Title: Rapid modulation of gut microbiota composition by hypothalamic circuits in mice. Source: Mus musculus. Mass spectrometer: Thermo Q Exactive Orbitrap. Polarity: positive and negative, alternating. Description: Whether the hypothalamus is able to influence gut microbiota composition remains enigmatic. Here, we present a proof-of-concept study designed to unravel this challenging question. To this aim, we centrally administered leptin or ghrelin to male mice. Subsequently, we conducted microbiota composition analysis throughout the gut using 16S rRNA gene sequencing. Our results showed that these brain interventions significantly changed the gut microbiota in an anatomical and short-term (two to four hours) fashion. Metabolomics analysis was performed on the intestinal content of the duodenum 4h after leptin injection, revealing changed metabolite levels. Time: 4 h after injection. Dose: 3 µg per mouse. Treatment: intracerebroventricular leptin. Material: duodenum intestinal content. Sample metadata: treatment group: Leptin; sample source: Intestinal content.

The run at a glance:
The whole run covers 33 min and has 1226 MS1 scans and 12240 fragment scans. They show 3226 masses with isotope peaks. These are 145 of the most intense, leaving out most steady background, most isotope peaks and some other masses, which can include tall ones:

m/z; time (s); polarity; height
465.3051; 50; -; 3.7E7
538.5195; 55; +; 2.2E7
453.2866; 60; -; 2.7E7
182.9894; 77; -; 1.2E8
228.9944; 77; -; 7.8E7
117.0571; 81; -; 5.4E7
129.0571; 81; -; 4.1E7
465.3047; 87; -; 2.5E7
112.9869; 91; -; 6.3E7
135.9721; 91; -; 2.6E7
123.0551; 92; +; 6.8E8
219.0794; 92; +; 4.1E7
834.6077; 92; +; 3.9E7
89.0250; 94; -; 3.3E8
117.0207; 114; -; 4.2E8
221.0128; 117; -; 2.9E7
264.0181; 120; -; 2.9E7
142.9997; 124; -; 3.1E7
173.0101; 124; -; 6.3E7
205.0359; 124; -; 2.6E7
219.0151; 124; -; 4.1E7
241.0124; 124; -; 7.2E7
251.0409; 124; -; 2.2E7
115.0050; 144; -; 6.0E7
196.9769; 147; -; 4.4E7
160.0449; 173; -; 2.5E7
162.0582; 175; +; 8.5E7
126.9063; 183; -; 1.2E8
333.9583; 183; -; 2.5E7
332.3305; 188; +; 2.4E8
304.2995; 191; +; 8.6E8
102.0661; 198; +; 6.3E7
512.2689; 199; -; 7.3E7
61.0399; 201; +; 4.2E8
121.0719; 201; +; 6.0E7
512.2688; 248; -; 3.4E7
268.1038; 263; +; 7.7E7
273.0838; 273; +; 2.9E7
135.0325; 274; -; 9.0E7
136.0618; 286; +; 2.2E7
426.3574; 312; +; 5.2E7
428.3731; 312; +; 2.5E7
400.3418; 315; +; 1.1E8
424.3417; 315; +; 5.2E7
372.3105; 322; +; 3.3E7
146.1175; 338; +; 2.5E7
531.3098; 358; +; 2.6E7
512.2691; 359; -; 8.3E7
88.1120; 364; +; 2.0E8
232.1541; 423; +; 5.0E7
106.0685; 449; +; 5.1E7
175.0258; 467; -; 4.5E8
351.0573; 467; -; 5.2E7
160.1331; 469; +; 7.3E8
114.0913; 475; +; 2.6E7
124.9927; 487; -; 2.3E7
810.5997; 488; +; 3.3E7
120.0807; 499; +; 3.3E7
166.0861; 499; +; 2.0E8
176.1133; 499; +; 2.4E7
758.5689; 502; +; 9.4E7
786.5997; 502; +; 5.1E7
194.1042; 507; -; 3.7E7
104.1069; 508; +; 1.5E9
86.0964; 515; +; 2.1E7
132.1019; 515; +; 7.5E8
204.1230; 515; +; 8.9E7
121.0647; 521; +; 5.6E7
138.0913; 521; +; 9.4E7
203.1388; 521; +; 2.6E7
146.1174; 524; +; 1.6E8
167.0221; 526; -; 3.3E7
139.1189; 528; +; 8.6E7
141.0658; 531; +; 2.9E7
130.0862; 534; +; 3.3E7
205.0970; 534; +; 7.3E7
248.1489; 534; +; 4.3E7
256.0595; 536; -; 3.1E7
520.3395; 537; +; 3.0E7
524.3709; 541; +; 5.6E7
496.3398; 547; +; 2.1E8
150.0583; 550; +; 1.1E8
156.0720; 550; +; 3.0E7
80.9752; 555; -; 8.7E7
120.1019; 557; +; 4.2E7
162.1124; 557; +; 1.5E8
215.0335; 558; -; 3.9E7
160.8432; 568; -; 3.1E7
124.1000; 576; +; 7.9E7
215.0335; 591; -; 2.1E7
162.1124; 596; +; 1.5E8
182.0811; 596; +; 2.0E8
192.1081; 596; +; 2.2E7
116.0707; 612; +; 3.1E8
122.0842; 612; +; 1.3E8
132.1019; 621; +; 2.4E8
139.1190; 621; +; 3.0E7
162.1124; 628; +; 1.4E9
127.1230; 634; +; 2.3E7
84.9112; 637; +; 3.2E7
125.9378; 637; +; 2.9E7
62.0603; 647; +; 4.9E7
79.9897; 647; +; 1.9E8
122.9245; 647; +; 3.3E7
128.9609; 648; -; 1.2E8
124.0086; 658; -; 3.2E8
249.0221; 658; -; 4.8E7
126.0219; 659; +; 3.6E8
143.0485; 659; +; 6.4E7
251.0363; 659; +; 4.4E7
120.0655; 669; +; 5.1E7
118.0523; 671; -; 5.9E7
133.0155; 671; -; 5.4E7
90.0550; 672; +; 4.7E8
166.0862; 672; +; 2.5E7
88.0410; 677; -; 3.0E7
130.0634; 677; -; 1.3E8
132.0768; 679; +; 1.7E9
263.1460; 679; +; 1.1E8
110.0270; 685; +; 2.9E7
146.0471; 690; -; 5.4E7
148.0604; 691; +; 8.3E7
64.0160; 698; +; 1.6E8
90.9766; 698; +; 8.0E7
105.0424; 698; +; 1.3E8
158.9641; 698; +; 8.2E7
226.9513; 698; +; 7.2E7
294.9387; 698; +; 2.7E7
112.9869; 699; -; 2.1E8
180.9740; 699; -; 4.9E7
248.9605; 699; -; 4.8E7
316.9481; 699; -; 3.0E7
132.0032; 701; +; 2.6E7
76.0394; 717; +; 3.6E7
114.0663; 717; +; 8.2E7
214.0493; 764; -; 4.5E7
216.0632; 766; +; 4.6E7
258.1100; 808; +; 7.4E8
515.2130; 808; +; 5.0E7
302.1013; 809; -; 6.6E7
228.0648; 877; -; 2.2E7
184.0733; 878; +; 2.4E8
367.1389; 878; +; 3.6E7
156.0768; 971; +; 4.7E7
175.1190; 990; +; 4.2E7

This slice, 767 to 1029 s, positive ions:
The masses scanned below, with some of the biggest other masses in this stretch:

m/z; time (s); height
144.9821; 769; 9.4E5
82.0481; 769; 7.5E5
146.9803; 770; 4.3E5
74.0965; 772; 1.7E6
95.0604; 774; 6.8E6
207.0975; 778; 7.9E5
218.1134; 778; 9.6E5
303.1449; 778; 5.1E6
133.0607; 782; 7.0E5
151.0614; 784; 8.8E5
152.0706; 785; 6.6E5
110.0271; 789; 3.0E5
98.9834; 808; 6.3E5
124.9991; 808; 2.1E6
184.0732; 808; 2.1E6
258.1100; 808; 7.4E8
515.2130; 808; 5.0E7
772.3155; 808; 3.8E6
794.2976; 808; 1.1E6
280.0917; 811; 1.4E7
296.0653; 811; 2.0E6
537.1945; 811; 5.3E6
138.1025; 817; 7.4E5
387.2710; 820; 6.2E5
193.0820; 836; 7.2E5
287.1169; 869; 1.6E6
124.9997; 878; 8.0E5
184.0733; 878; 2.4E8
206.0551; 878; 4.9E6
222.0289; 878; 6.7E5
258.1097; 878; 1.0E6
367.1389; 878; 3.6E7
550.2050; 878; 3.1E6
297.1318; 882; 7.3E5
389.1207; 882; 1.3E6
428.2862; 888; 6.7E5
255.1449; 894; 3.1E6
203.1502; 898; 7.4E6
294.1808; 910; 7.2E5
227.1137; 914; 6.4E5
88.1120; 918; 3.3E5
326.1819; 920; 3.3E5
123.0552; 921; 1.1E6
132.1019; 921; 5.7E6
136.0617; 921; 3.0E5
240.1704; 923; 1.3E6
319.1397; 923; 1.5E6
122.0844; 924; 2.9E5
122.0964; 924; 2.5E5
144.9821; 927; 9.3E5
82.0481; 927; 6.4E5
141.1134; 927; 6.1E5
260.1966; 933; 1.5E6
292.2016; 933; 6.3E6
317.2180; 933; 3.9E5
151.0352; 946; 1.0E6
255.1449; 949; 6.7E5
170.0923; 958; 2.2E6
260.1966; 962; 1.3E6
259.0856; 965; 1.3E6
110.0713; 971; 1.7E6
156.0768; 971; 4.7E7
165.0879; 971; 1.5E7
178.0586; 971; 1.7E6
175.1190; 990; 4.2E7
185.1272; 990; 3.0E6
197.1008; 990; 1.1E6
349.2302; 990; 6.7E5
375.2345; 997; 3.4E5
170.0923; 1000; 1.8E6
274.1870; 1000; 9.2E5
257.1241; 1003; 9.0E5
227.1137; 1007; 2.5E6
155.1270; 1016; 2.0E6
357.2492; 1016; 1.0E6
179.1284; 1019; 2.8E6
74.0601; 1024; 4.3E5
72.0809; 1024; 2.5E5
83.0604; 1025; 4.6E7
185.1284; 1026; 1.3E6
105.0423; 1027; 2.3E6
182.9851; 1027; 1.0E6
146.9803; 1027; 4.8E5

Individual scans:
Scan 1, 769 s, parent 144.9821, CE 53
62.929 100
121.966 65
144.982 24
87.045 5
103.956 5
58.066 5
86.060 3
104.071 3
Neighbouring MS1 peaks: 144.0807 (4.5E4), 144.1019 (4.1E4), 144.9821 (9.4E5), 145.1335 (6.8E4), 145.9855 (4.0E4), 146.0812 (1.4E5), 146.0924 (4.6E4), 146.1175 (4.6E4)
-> Likely inorganic or metal-containing ion. (p = 0.80)

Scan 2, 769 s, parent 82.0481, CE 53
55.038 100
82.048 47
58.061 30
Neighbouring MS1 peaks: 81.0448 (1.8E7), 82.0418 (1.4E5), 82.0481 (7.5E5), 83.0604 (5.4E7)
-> The ion is C4H5N2+. What was isolated is the M+1 isotope of that ion.

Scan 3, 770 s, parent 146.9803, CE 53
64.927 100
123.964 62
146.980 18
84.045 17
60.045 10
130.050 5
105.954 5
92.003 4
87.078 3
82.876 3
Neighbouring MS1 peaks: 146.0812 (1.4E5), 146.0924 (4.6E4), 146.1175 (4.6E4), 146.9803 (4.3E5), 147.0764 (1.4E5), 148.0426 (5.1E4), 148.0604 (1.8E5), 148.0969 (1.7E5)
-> Likely inorganic or metal-containing ion. (p = 0.80)

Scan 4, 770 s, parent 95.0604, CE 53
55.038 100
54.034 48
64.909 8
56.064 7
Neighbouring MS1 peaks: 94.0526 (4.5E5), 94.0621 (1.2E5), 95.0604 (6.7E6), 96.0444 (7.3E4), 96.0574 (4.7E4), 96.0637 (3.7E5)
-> Ion formula probably C5H7N2+. Some main peaks are unassigned, so the spectrum may be mixed.

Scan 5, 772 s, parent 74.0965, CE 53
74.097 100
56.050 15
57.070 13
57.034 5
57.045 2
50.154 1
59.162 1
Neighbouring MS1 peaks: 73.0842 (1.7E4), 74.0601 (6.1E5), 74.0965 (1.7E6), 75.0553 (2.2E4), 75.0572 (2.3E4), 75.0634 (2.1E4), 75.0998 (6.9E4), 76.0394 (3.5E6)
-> The ion is C4H12N+.

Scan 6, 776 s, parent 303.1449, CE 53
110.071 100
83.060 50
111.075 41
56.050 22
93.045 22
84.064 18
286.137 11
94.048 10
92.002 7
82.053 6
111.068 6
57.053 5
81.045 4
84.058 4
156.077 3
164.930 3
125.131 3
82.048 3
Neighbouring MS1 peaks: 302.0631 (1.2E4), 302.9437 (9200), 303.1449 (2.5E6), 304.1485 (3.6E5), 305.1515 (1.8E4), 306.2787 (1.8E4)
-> C15H19N4O3+; most likely C15H18N4O3 as [M+H]+. No structure assigned. (p = 0.98). Likely class: Carboxylic acids and derivatives.
Structure candidates for C15H18N4O3 [M+H]+, most likely first: Histidinyl-Phenylalanine, NC(Cc1cnc[nH]1)C(=O)NC(Cc1ccccc1)C(=O)O: 0.15; not listed: 0.85

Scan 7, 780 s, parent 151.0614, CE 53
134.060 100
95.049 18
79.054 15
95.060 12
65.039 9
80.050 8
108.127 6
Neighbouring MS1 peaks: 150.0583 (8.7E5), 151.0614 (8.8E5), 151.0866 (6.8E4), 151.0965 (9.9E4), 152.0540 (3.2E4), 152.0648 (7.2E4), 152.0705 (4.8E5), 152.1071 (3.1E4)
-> The ion is C6H7N4O+. This scan alone may not settle the call.

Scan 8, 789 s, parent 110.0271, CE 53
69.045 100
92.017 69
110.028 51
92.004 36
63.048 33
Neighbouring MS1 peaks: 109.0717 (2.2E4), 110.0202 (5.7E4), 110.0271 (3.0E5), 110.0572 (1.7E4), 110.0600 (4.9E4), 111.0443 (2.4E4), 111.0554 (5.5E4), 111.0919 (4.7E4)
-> The ion is C2H8NO2S+.

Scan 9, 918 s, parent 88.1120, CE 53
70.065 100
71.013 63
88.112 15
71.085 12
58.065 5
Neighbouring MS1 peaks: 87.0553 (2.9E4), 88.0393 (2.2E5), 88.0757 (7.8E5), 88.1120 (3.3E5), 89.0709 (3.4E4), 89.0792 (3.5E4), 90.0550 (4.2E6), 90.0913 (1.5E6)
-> The ion is C5H14N+. The spectrum may be mixed.

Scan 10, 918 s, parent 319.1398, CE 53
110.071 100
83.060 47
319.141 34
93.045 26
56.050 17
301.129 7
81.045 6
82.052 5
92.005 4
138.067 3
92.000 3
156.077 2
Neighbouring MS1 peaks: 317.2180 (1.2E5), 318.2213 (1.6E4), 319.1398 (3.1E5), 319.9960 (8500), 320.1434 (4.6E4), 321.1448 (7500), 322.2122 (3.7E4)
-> [M+H]+ of C15H18N4O4; a weak lead is histidyltyrosine, NC(Cc1cnc[nH]1)C(=O)NC(Cc1ccc(O)cc1)C(=O)O or something close to it. (p = 0.52). Likely class: Carboxylic acids and derivatives.
Structure candidates for C15H18N4O4 [M+H]+, most likely first: histidyltyrosine, NC(Cc1cnc[nH]1)C(=O)NC(Cc1ccc(O)cc1)C(=O)O: 0.34; not listed: 0.66

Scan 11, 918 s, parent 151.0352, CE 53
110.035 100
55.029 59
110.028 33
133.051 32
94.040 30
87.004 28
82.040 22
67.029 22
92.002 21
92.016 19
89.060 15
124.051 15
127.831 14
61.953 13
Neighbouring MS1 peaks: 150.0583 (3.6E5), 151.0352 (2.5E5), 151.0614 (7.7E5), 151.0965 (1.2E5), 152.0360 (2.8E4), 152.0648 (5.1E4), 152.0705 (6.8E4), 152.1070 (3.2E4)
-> By mass alone: 82.040 C3H4N3+. The spectrum may be mixed.

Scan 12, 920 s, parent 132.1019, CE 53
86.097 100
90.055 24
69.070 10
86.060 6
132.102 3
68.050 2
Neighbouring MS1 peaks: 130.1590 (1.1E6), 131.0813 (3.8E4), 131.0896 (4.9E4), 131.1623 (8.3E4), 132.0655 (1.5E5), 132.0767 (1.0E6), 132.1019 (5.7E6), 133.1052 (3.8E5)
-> [M+H]+ of C6H13NO2; a weak lead is Leucine, CC(C)CC(N)C(=O)O or something close to it. (p = 0.55)

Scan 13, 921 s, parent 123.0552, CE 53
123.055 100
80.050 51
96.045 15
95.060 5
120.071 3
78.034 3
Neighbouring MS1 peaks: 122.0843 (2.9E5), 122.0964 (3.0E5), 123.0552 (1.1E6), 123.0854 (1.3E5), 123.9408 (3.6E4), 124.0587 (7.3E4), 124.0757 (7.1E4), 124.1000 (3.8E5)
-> Likely Nicotinamide, NC(=O)c1cccnc1 (C6H6N2O, [M+H]+). (p = 0.88). Likely class: Pyridines and derivatives.
Structure candidates for C6H6N2O [M+H]+, most likely first: Nicotinamide, NC(=O)c1cccnc1: 0.88; Isonicotinamide, NC(=O)c1ccncc1: 0.04; not listed: 0.08

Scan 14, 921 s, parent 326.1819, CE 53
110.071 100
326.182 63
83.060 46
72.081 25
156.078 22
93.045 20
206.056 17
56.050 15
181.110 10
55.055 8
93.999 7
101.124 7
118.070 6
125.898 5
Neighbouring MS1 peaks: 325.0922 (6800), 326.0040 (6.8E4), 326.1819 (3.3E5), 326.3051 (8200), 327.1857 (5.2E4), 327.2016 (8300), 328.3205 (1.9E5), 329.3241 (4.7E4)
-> [M+H]+ of C14H23N5O4; a weak lead is CC(N)C(=O)NC(C(=O)NC(Cc1cnc[nH]1)C(=O)O)C(C)C or something close to it. (p = 0.51) Likely class: Polypeptides.

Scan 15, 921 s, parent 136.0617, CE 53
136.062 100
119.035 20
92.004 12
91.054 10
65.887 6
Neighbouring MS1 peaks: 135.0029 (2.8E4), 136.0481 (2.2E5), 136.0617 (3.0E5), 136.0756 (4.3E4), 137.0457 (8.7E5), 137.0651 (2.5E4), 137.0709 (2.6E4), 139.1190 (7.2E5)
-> The ion is C5H6N5+.

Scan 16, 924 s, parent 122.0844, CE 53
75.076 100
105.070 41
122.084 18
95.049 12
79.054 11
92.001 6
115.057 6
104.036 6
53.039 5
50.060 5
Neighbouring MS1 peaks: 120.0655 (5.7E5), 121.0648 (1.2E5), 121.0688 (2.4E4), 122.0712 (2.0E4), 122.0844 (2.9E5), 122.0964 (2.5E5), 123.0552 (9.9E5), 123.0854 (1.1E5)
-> By mass alone: 79.054 C6H7+. The spectrum may be mixed.

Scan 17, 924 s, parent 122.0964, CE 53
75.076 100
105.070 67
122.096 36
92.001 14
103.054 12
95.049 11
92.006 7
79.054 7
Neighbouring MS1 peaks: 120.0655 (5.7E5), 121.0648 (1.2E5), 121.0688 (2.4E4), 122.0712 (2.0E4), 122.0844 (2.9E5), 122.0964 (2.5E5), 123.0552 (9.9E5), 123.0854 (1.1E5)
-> The ion is C8H12N+. Some main peaks are unassigned, so the spectrum may be mixed. The spectrum may be mixed.

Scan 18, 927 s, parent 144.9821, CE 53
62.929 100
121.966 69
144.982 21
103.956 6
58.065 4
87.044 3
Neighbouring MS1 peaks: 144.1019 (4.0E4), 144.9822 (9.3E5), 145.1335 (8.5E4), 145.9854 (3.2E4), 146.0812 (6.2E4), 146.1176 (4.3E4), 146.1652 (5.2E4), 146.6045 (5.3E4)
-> Likely inorganic or metal-containing ion. (p = 0.80)

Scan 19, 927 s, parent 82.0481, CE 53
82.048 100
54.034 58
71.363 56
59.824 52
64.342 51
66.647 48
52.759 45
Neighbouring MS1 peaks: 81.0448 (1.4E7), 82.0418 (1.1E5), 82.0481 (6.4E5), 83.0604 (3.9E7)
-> The ion is C4H5N2+. What was isolated is the M+1 isotope of that ion.

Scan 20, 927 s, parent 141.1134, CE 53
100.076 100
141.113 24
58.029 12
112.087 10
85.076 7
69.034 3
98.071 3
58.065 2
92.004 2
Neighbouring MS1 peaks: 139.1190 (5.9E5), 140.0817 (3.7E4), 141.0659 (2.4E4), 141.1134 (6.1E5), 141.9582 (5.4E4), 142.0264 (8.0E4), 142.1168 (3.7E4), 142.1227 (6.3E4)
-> The ion is C6H13N4+.

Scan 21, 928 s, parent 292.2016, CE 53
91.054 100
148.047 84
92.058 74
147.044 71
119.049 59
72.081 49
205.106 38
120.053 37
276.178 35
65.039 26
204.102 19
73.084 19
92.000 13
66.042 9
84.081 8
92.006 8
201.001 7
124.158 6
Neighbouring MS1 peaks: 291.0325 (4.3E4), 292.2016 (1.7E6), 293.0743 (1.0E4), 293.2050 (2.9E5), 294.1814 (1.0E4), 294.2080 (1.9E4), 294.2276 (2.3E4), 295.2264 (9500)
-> C16H26N3O2+; most likely C16H25N3O2 as [M+H]+. No structure assigned. This scan alone may not settle the call. (p = 0.92).
Structure candidates for C16H25N3O2 [M+H]+, most likely first: NCCCCNCCCNC(=O)C=Cc1ccc(O)cc1 (in silico): 0.17; p-Coumaroyl spermidine, NCCCNCCCCNC(=O)C=Cc1ccc(O)cc1: 0.12; not listed: 0.71

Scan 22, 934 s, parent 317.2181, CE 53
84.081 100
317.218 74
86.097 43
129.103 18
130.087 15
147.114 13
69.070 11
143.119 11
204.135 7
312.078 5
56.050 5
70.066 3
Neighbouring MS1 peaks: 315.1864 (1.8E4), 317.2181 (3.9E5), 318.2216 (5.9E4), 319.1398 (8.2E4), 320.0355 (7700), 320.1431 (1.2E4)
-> [M+H]+ of C14H28N4O4; a weak lead is glycylisoleucyllysine, CCC(C)C(NC(=O)CN)C(=O)NC(CCCCN)C(=O)O or something close to it. (p = 0.51). Likely class: Polypeptides.
Structure candidates for C14H28N4O4 [M+H]+, most likely first: glycylisoleucyllysine, CCC(C)C(NC(=O)CN)C(=O)NC(CCCCN)C(=O)O: 0.09; glycylleucyllysine, CC(C)CC(NC(=O)CN)C(=O)NC(CCCCN)C(=O)O: 0.04; not listed: 0.87

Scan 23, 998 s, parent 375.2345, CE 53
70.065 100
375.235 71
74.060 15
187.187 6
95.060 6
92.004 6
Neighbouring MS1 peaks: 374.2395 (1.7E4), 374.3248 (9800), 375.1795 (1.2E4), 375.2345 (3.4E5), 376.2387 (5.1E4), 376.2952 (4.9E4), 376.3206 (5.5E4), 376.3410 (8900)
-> C15H31N6O5+; most likely C15H30N6O5 as [M+H]+. No structure assigned. This scan alone may not settle the call. (p = 0.88)

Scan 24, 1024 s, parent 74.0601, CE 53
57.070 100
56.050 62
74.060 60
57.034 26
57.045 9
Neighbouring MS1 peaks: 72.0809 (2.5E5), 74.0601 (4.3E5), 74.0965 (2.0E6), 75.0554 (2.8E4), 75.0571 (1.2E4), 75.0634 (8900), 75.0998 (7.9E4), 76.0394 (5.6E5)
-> The ion is C3H8NO+. This scan alone may not settle the call. The spectrum may be mixed.

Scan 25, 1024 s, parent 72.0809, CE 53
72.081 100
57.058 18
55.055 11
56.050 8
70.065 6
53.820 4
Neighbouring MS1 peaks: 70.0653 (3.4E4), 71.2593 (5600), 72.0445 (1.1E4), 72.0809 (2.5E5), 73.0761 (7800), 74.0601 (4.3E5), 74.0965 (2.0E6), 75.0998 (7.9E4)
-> The ion is C4H10N+. (p = 1.00)

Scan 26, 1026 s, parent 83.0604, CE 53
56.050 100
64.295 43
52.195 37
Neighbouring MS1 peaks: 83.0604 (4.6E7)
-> C4H7N2+; most likely C4H6N2 as [M+H]+. No structure assigned. This scan alone may not settle the call. (p = 0.90).
Structure candidates for C4H6N2 [M+H]+, most likely first: Fomepizole, Cc1cn[nH]c1: 0.47; 4-methylimidazole, Cc1cnc[nH]1: 0.05; N-methylpyrazole, Cn1cccn1: 0.03; not listed: 0.45

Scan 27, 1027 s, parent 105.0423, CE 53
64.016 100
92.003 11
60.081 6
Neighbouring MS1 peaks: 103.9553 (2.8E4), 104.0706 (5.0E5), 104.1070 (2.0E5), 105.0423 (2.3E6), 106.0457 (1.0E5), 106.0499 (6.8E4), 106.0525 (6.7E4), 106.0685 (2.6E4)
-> Ion formula probably C4H6N2Na+. (p = 0.59)

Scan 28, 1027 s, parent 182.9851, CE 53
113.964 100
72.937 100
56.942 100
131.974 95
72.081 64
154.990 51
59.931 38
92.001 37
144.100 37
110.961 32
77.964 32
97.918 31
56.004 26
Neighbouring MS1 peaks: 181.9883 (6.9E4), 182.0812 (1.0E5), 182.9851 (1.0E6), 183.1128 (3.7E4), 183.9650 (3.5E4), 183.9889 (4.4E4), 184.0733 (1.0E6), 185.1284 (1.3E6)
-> Likely inorganic or metal-containing ion. (p = 0.65)

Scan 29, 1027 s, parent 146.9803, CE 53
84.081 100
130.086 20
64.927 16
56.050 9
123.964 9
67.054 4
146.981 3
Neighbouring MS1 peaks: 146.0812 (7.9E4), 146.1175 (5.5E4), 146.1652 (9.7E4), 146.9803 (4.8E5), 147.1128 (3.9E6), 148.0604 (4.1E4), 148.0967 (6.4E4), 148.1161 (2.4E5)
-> Likely inorganic or metal-containing ion. This scan alone may not settle the call. (p = 0.78) The spectrum may be mixed.

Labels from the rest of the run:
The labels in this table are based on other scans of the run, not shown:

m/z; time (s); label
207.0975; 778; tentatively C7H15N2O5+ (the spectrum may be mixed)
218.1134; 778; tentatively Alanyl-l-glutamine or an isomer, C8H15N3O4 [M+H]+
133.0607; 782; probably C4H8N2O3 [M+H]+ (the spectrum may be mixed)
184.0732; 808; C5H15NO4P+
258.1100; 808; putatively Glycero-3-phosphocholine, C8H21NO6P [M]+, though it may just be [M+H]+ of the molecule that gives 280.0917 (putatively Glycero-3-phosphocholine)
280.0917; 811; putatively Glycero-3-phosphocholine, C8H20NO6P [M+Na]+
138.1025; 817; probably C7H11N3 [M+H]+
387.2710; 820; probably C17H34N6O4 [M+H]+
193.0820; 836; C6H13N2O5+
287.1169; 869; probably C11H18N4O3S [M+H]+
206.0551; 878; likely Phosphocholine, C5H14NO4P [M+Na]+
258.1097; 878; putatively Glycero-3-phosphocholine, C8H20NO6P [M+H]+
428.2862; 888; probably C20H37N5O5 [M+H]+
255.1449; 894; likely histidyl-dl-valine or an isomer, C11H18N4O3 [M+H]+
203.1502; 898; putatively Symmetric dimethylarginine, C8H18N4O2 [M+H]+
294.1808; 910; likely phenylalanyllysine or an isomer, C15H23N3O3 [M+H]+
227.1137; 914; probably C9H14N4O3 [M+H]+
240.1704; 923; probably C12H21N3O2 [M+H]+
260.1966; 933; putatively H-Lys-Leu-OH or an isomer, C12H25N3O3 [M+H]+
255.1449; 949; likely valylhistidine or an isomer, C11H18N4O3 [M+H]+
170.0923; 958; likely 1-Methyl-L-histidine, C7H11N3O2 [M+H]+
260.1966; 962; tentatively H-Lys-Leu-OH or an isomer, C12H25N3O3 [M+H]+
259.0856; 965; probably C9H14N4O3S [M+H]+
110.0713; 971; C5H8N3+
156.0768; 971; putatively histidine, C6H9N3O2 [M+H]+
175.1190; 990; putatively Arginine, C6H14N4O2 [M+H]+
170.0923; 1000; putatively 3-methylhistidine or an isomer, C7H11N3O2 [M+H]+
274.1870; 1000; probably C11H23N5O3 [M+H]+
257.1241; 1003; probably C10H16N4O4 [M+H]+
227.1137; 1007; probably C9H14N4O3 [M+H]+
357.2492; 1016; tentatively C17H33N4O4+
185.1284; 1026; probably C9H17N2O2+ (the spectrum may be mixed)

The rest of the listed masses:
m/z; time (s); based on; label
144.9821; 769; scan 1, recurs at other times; probably an inorganic or metal-containing ion (perhaps background, or a peak's tail)
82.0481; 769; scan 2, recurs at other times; perhaps an isotope peak of C4H5N2+ (perhaps background, or a peak's tail)
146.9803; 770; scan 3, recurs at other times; probably an inorganic or metal-containing ion (perhaps background, or a peak's tail)
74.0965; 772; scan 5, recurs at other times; probably C4H12N+ (perhaps background, or a peak's tail)
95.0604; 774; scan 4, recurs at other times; tentatively C5H7N2+ (the spectrum may be mixed) (perhaps background, or a peak's tail)
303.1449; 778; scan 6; probably C15H18N4O3 [M+H]+
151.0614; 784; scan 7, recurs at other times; probably C6H7N4O+ (perhaps background, or a peak's tail)
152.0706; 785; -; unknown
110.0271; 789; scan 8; probably C2H8NO2S+
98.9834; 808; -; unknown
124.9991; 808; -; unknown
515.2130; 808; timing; probably [2M+H]+ of the molecule that gives 280.0917 (putatively Glycero-3-phosphocholine)
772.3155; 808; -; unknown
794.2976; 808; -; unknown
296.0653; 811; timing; probably [M+K]+ of the molecule that gives 280.0917 (putatively Glycero-3-phosphocholine)
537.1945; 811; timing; probably [2M+Na]+ of the molecule that gives 280.0917 (putatively Glycero-3-phosphocholine)
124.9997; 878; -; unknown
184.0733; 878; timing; probably [M+H]+ of the molecule that gives 206.0551 (likely Phosphocholine)
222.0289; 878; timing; probably [M+K]+ of the molecule that gives 206.0551 (likely Phosphocholine)
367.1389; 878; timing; probably [2M+H]+ of the molecule that gives 206.0551 (likely Phosphocholine)
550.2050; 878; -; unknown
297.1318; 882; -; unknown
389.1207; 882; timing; probably [2M+Na]+ of the molecule that gives 206.0551 (likely Phosphocholine)
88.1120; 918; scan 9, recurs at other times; probably C5H14N+ (the spectrum may be mixed) (perhaps background, or a peak's tail)
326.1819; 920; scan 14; tentatively CC(N)C(=O)NC(C(=O)NC(Cc1cnc[nH]1)C(=O)O)C(C)C or an isomer, C14H23N5O4 [M+H]+
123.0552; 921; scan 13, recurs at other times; likely Nicotinamide, C6H6N2O [M+H]+ (perhaps background, or a peak's tail)
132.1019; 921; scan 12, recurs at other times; tentatively Leucine or an isomer, C6H13NO2 [M+H]+ (perhaps background, or a peak's tail)
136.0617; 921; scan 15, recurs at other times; probably C5H6N5+ (perhaps background, or a peak's tail)
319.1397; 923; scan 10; tentatively histidyltyrosine or an isomer, C15H18N4O4 [M+H]+
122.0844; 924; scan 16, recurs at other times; unknown (perhaps background, or a peak's tail)
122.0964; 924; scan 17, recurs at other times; probably C8H12N+ (the spectrum may be mixed) (perhaps background, or a peak's tail)
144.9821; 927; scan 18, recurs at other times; probably an inorganic or metal-containing ion (perhaps background, or a peak's tail)
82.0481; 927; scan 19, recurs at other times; perhaps an isotope peak of C4H5N2+ (perhaps background, or a peak's tail)
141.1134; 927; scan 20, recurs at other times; probably C6H13N4+ (perhaps background, or a peak's tail)
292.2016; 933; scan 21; probably C16H25N3O2 [M+H]+
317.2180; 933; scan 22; tentatively glycylisoleucyllysine or an isomer, C14H28N4O4 [M+H]+
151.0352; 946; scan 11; unknown
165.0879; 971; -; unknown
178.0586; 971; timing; probably [M+Na]+ of the molecule that gives 156.0768 (putatively histidine)
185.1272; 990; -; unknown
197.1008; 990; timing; probably [M+Na]+ of the molecule that gives 175.1190 (putatively Arginine)
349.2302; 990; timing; probably [2M+H]+ of the molecule that gives 175.1190 (putatively Arginine)
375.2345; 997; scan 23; probably C15H30N6O5 [M+H]+
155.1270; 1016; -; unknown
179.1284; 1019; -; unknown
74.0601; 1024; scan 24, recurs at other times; probably C3H8NO+ (the spectrum may be mixed) (perhaps background, or a peak's tail)
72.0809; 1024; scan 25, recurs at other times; C4H10N+ (perhaps background, or a peak's tail)
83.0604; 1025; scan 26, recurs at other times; probably C4H6N2 [M+H]+ (perhaps background, or a peak's tail)
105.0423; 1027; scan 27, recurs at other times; tentatively C4H6N2Na+ (perhaps background, or a peak's tail)
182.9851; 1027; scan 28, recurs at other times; probably an inorganic or metal-containing ion (perhaps background, or a peak's tail)
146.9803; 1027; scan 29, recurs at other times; probably an inorganic or metal-containing ion (perhaps background, or a peak's tail)

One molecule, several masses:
- At 811 s, 4 masses probably come from one molecule, putatively Glycero-3-phosphocholine (C8H20NO6P): 280.0917 [M+Na]+, 296.0653 [M+K]+, 515.2130 [2M+H]+ and 537.1945 [2M+Na]+.
- At 878 s, 5 masses probably come from one molecule, likely Phosphocholine (C5H14NO4P): 206.0551 [M+Na]+, 184.0733 [M+H]+, 222.0289 [M+K]+, 367.1389 [2M+H]+ and 389.1207 [2M+Na]+.
- At 971 s, 2 masses probably come from one molecule, putatively histidine (C6H9N3O2): 156.0768 [M+H]+ and 178.0586 [M+Na]+.
- At 990 s, 3 masses probably come from one molecule, putatively Arginine (C6H14N4O2): 175.1190 [M+H]+, 197.1008 [M+Na]+ and 349.2302 [2M+H]+.